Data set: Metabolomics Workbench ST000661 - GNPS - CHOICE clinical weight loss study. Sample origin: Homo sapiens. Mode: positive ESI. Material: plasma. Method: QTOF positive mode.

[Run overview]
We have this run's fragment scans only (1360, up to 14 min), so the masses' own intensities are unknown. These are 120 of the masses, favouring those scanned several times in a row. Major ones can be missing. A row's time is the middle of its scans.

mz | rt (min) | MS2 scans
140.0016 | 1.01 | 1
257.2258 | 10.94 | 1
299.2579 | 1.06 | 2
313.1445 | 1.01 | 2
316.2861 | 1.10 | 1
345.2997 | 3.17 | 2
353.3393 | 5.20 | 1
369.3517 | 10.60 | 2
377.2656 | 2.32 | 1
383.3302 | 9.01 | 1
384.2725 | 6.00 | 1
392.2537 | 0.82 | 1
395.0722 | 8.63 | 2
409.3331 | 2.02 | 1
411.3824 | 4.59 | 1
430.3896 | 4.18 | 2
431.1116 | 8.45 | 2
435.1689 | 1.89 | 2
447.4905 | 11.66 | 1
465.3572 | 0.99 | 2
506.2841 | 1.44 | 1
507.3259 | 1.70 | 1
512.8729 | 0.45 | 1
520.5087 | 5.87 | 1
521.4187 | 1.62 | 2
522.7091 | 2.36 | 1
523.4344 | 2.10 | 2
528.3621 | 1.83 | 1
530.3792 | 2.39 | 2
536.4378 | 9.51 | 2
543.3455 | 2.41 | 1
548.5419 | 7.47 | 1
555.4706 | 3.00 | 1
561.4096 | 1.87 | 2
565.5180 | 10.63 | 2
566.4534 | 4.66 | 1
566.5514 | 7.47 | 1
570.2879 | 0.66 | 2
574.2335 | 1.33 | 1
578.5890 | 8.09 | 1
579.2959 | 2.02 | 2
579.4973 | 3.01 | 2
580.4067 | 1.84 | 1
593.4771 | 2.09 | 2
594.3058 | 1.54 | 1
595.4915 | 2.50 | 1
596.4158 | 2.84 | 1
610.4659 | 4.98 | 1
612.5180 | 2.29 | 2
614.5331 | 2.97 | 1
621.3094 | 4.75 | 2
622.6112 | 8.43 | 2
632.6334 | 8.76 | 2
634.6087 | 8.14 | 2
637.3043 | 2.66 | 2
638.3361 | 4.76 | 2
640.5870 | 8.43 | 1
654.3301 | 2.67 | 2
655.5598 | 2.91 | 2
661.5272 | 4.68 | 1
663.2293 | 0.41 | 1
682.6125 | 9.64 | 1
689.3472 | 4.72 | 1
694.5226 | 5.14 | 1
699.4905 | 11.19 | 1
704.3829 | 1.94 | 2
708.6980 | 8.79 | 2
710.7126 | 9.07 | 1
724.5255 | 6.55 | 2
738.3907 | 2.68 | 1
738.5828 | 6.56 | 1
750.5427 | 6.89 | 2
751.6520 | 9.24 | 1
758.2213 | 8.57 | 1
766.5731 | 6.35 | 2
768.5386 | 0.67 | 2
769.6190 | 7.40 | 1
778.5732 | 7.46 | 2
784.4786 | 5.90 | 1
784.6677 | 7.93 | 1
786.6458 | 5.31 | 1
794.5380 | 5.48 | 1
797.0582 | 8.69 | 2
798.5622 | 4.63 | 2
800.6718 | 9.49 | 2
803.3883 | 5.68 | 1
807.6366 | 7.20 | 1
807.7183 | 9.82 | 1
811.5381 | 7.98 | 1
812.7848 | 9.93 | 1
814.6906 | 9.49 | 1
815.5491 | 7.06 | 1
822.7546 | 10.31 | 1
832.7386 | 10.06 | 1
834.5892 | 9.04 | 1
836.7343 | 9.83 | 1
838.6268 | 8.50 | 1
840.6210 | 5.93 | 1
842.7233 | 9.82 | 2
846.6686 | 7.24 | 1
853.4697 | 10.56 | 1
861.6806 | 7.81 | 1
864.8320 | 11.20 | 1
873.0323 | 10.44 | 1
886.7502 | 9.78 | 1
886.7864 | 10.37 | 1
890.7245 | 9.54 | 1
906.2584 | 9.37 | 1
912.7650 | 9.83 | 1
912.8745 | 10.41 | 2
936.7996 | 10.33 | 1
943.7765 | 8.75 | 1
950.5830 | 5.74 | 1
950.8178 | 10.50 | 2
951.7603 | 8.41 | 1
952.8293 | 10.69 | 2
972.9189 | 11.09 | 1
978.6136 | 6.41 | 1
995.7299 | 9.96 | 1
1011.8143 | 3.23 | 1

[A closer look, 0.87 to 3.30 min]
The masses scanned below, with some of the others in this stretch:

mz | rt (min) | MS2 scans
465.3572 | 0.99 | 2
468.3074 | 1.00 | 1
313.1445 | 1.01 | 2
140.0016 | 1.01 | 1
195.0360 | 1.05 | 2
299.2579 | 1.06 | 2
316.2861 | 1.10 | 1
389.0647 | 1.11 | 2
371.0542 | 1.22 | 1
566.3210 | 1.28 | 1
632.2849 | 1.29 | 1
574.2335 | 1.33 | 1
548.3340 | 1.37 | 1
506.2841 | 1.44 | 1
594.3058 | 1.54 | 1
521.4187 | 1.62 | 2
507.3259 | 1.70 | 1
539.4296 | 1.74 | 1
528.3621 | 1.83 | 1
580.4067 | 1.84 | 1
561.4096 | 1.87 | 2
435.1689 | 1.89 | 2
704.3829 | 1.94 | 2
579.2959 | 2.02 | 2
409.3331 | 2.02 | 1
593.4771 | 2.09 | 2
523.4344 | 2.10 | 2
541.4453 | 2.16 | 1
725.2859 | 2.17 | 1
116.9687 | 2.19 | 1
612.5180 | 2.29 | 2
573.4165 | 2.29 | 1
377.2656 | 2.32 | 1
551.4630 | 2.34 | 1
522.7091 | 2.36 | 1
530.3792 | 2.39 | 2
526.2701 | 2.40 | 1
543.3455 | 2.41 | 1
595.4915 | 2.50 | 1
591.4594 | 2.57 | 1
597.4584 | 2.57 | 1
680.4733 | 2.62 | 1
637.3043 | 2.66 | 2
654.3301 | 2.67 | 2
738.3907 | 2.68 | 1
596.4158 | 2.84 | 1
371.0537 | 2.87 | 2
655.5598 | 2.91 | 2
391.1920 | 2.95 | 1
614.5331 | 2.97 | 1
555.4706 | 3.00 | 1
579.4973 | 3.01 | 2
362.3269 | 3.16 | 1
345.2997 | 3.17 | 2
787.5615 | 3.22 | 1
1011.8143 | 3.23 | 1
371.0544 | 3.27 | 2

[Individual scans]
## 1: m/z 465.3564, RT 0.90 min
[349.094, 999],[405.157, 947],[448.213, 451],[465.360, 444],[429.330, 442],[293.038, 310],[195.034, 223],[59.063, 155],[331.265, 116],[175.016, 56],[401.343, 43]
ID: Best ion formula, uncertain: C28H49O5+. This scan alone may not settle the call. Some main peaks are unassigned, so the spectrum may be mixed.

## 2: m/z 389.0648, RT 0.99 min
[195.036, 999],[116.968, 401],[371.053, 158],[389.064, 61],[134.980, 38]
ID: The ion at 195.036 would be the monomer if this is a proton-bound dimer. Formula: undetermined. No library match.

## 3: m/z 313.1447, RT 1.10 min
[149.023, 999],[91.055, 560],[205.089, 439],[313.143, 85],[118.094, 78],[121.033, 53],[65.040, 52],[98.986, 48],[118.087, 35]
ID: Composition C19H21O4+; not identified further. This scan alone may not settle the call.

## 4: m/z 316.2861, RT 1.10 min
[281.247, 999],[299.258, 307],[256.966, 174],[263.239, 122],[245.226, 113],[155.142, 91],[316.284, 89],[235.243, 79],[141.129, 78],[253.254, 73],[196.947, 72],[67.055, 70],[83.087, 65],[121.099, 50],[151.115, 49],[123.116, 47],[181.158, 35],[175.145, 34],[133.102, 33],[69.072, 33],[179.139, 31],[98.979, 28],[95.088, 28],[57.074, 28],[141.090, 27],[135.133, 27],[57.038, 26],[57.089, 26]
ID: Likely formula C18H34O3 ([M+NH4]+, ion C18H38NO3+).
Possible structures for C18H34O3 [M+NH4]+ (probability):
  10-Oxooctadecanoic acid, CCCCCCCCC(=O)CCCCCCCCC(=O)O (0.19)
  FA 18:1+1O, CCCCCCCCC1OC1CCCCCCCC(=O)O (0.13)
  9-Oxooctadecanoic acid, CCCCCCCCCC(=O)CCCCCCCC(=O)O (0.10)
  8-oxo-octadecanoic acid, CCCCCCCCCCC(=O)CCCCCCC(=O)O (0.03)
  12-Oxooctadecanoic acid, CCCCCCC(=O)CCCCCCCCCCC(=O)O (0.03)
  something else (0.52)
Peaks:
  67.055 = C5H7+
  83.087 = C6H11+
  123.116 = C9H15+
  155.142 = C10H19O+
  235.243 = C17H31+
  245.226 = C18H29+
  253.254 = C17H33O+ (CH5NO2 lost)
  263.239 = C18H31O+ (2 H2O + NH3 lost)
  281.247 = C18H33O2+ (H2O + NH3 lost)
  299.258 = C18H35O3+ (NH3 lost)
  316.284 = precursor

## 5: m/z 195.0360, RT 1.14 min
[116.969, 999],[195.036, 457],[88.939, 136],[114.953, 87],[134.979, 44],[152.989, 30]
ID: Likely inorganic or metal-containing ion.

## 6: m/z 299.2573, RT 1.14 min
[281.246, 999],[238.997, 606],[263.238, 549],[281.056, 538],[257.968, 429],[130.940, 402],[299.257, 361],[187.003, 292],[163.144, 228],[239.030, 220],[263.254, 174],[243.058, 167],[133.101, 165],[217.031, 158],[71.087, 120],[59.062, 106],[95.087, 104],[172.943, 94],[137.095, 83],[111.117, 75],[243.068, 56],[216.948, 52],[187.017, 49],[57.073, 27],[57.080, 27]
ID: Composition C18H35O3+; not identified further. This scan alone may not settle the call.

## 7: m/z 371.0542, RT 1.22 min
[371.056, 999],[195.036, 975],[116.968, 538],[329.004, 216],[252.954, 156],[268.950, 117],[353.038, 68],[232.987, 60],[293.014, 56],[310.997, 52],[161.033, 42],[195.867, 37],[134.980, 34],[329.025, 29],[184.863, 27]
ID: Likely metal adduct ion.

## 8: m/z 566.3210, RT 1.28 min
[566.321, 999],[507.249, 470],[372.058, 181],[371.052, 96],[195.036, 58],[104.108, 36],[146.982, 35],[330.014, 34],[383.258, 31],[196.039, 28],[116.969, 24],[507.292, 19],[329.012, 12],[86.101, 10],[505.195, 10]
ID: Lipid LPC 20:4 (C28H50NO7P, [M+Na]+); chains and positions are not fixed. This ion alone may not settle the call.
Peaks:
  146.982 = C2H5NaO4P+
  507.249 = C25H41NaO7P+ (C3H9N lost)
  566.321 = precursor

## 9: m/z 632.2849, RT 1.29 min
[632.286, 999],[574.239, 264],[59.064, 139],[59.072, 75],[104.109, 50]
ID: Best ion formula, uncertain: C35H39N5NaO5+.

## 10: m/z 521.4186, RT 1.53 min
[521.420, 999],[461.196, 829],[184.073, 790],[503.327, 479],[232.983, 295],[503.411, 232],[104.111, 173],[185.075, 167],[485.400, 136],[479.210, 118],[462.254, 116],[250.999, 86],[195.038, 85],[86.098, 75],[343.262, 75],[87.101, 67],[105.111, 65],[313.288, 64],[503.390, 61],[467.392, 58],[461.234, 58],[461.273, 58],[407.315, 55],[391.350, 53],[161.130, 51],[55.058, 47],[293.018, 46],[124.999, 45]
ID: Precursor loses H2O to 503.411, 2 H2O to 485.400. Formula: undetermined. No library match.

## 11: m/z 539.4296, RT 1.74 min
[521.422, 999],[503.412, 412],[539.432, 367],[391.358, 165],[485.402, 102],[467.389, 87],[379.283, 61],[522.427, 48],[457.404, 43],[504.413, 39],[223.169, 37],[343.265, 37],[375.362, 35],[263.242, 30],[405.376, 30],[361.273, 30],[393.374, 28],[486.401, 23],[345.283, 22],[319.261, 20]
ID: Likely formula C32H58O6 ([M+H]+, ion C32H59O6+).
Possible structures for C32H58O6 [M+H]+ (probability):
  13,20-dioxodotriacontanedioic acid, O=C(O)CCCCCCCCCCCC(=O)CCCCCCC(=O)CCCCCCCCCCCC(=O)O (0.11)
  something else (0.89)
Peaks:
  391.358 = C26H47O2+
  457.404 = C31H53O2+
  467.389 = C32H51O2+
  503.412 = C32H55O4+ (2 H2O lost)
  521.422 = C32H57O5+ (H2O lost)
  539.432 = precursor

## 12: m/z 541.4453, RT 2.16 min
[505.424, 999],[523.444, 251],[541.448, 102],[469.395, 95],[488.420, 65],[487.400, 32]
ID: Best ion formula, uncertain: C32H61O6+.

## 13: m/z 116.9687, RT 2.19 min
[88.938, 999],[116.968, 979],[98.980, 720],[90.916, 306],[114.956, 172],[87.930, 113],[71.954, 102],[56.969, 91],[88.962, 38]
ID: Likely inorganic or metal-containing ion.

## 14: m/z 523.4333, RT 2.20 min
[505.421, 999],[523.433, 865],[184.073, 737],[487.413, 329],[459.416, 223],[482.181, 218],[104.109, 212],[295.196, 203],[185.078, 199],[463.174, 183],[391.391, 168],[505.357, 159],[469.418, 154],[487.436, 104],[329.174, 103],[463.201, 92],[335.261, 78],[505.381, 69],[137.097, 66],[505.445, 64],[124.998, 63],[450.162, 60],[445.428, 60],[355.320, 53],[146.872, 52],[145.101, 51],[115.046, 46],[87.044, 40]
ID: Precursor loses 2 H2O to 487.413, C5H8O4 to 391.391. Small ions: 145.101 C11H13+, 137.097 C9H13O+. Formula: undetermined. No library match.

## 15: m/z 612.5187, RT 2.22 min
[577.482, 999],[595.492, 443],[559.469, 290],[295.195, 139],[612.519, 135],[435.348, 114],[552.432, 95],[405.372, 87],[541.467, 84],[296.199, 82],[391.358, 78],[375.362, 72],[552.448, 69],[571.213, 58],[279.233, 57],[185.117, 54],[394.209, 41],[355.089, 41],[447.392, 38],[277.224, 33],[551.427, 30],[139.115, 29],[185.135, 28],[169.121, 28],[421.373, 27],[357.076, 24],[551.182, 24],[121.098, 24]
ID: Likely formula C36H66O6 ([M+NH4]+, ion C36H70NO6+).
Peaks:
  185.117 = C10H17O3+
  279.233 = C18H31O2+
  375.362 = C26H47O+
  391.358 = C26H47O2+
  405.372 = C27H49O2+
  577.482 = C36H65O5+ (H2O + NH3 lost)
  595.492 = C36H67O6+ (NH3 lost)
  612.519 = precursor

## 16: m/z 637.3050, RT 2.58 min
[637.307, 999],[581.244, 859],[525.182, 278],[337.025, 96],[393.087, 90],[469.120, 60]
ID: Best ion formula, uncertain: C33H51O8P2+. This ion alone may not settle the call.
Peaks:
  337.025 = C11H15O8P2+
  393.087 = C15H23O8P2+
  469.120 = C21H27O8P2+
  525.182 = C25H35O8P2+
  581.244 = C29H43O8P2+ (C4H8 lost)
  637.307 = precursor

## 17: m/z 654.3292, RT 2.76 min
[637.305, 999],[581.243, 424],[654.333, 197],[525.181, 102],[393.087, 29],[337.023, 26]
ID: [M+NH4]+ of C33H50O8P2; best candidate, uncertain: CC(C)(C)c1ccc(OP2(=O)OCC3(CO2)COP(=O)(Oc2ccc(C(C)(C)C)cc2C(C)(C)C)OC3)c(C(C)(C)C)c1.
Possible structures for C33H50O8P2 [M+NH4]+ (probability):
  CC(C)(C)c1ccc(OP2(=O)OCC3(CO2)COP(=O)(Oc2ccc(C(C)(C)C)cc2C(C)(C)C)OC3)c(C(C)(C)C)c1 (0.63)
  something else (0.37)
Peaks:
  525.181 = C25H35O8P2+
  581.243 = C29H43O8P2+ (C4H11N lost)
  637.305 = C33H51O8P2+ (NH3 lost)
  654.333 = precursor

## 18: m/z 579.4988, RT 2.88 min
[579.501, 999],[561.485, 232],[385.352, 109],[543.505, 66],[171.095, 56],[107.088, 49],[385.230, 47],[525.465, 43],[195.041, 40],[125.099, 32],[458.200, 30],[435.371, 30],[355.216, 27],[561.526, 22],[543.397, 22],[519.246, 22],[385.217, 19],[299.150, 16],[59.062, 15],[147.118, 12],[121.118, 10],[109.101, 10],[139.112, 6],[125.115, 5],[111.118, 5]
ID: Best ion formula, uncertain: C36H67O5+. This scan alone may not settle the call.

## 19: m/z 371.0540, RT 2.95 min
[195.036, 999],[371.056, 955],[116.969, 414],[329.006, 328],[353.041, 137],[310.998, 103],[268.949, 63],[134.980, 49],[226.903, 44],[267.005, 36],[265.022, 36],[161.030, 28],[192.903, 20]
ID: Likely metal adduct ion.

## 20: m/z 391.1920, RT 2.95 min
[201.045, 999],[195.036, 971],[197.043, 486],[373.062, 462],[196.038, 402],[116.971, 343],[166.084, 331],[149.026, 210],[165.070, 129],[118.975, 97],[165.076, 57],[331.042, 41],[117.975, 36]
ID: [M+H]+ of C25H27ClN2; best candidate, uncertain: Meclizine, Cc1cccc(CN2CCN(C(c3ccccc3)c3ccc(Cl)cc3)CC2)c1. Some main peaks are unassigned, so the spectrum may be mixed.

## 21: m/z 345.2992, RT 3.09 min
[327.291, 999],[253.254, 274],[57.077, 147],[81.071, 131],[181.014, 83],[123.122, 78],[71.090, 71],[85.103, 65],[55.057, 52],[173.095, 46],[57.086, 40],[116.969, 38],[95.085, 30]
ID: Tentatively the lipid MG 17:0 (C20H40O4, [M+H]+). This scan alone may not settle the call.
Peaks:
  253.254 = C17H33O+ (C3H8O3 lost)
  327.291 = C20H39O3+ (H2O lost)

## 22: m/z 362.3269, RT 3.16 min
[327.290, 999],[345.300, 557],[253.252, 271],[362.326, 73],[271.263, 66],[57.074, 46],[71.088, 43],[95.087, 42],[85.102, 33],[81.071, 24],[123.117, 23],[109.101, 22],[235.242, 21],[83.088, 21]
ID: Comes out with scan 21, and the two masses fit one molecule, C20H40O4, as [M+H]+ there and [M+NH4]+ here. Probably MG 17:0, C20H40O4, as [M+NH4]+.
Peaks:
  253.252 = C17H33O+
  271.263 = C17H35O2+ (C3H9NO2 lost)
  327.290 = C20H39O3+ (H2O + NH3 lost)
  345.300 = C20H41O4+ (NH3 lost)
  362.326 = precursor

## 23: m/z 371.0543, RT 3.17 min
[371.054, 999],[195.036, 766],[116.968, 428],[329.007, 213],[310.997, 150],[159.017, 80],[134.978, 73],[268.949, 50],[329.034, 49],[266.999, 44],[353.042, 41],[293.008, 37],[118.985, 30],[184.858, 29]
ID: Likely metal adduct ion.

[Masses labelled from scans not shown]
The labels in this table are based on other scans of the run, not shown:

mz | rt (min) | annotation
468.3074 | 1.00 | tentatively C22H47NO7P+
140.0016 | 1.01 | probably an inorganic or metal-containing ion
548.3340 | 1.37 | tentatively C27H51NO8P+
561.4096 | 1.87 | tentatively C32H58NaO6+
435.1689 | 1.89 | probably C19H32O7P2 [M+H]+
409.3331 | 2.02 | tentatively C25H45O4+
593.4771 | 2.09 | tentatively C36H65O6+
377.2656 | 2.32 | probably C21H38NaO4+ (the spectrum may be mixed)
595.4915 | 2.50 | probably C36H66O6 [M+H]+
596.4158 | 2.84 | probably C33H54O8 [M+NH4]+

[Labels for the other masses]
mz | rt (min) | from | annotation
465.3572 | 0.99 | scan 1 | tentatively C28H49O5+ (the spectrum may be mixed)
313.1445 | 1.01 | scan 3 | probably C19H21O4+
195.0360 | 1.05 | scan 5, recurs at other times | probably an inorganic or metal-containing ion (perhaps background, or a peak's tail)
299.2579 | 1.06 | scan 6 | probably C18H35O3+
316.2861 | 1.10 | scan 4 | probably C18H34O3 [M+NH4]+
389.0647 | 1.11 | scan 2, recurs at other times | no label (perhaps background, or a peak's tail)
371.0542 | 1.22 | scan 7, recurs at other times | probably a metal adduct ion (perhaps background, or a peak's tail)
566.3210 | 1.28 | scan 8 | likely LPC 20:4, C28H50NO7P [M+Na]+
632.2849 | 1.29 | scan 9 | tentatively C35H39N5NaO5+
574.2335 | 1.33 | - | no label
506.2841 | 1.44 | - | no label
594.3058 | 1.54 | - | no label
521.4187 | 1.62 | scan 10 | no label
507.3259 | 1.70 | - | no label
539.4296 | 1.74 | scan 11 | probably C32H58O6 [M+H]+
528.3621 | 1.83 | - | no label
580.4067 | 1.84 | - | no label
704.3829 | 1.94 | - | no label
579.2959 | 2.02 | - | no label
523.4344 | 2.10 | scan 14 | no label
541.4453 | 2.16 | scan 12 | tentatively C32H61O6+
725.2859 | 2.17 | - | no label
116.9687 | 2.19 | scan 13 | probably an inorganic or metal-containing ion
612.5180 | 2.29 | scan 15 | probably C36H66O6 [M+NH4]+
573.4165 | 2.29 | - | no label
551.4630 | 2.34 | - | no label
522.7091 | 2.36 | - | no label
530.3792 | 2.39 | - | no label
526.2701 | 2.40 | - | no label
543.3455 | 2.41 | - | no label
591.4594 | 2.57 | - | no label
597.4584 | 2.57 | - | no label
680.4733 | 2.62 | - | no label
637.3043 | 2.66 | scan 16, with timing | probably [M+H]+ of the molecule that gives 654.3301 (C33H50O8P2), usually a lab contaminant
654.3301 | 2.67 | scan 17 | tentatively CC(C)(C)c1ccc(OP2(=O)OCC3(CO2)COP(=O)(Oc2ccc(C(C)(C)C)cc2C(C)(C)C)OC3)c(C(C)(C)C)c1, C33H50O8P2 [M+NH4]+, usually a lab contaminant
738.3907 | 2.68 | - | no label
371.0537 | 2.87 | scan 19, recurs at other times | probably a metal adduct ion (perhaps background, or a peak's tail)
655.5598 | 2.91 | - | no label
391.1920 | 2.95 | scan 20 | tentatively Meclizine, C25H27ClN2 [M+H]+ (the spectrum may be mixed)
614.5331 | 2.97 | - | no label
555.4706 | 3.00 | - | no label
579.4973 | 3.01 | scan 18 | tentatively C36H67O5+
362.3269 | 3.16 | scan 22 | likely MG 17:0, C20H40O4 [M+NH4]+
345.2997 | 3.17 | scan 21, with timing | probably [M+H]+ of the molecule that gives 362.3269 (likely MG 17:0)
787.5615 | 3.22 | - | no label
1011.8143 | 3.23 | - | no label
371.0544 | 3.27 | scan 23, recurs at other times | probably a metal adduct ion (perhaps background, or a peak's tail)

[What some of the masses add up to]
- At 2.67 min, 2 masses probably come from one molecule, tentatively CC(C)(C)c1ccc(OP2(=O)OCC3(CO2)COP(=O)(Oc2ccc(C(C)(C)C)cc2C(C)(C)C)OC3)c(C(C)(C)C)c1 (C33H50O8P2), usually a lab contaminant: 654.3301 [M+NH4]+ and 637.3043 [M+H]+.
- At 3.16 min, 2 masses probably come from one molecule, likely MG 17:0 (C20H40O4): 362.3269 [M+NH4]+ and 345.2997 [M+H]+.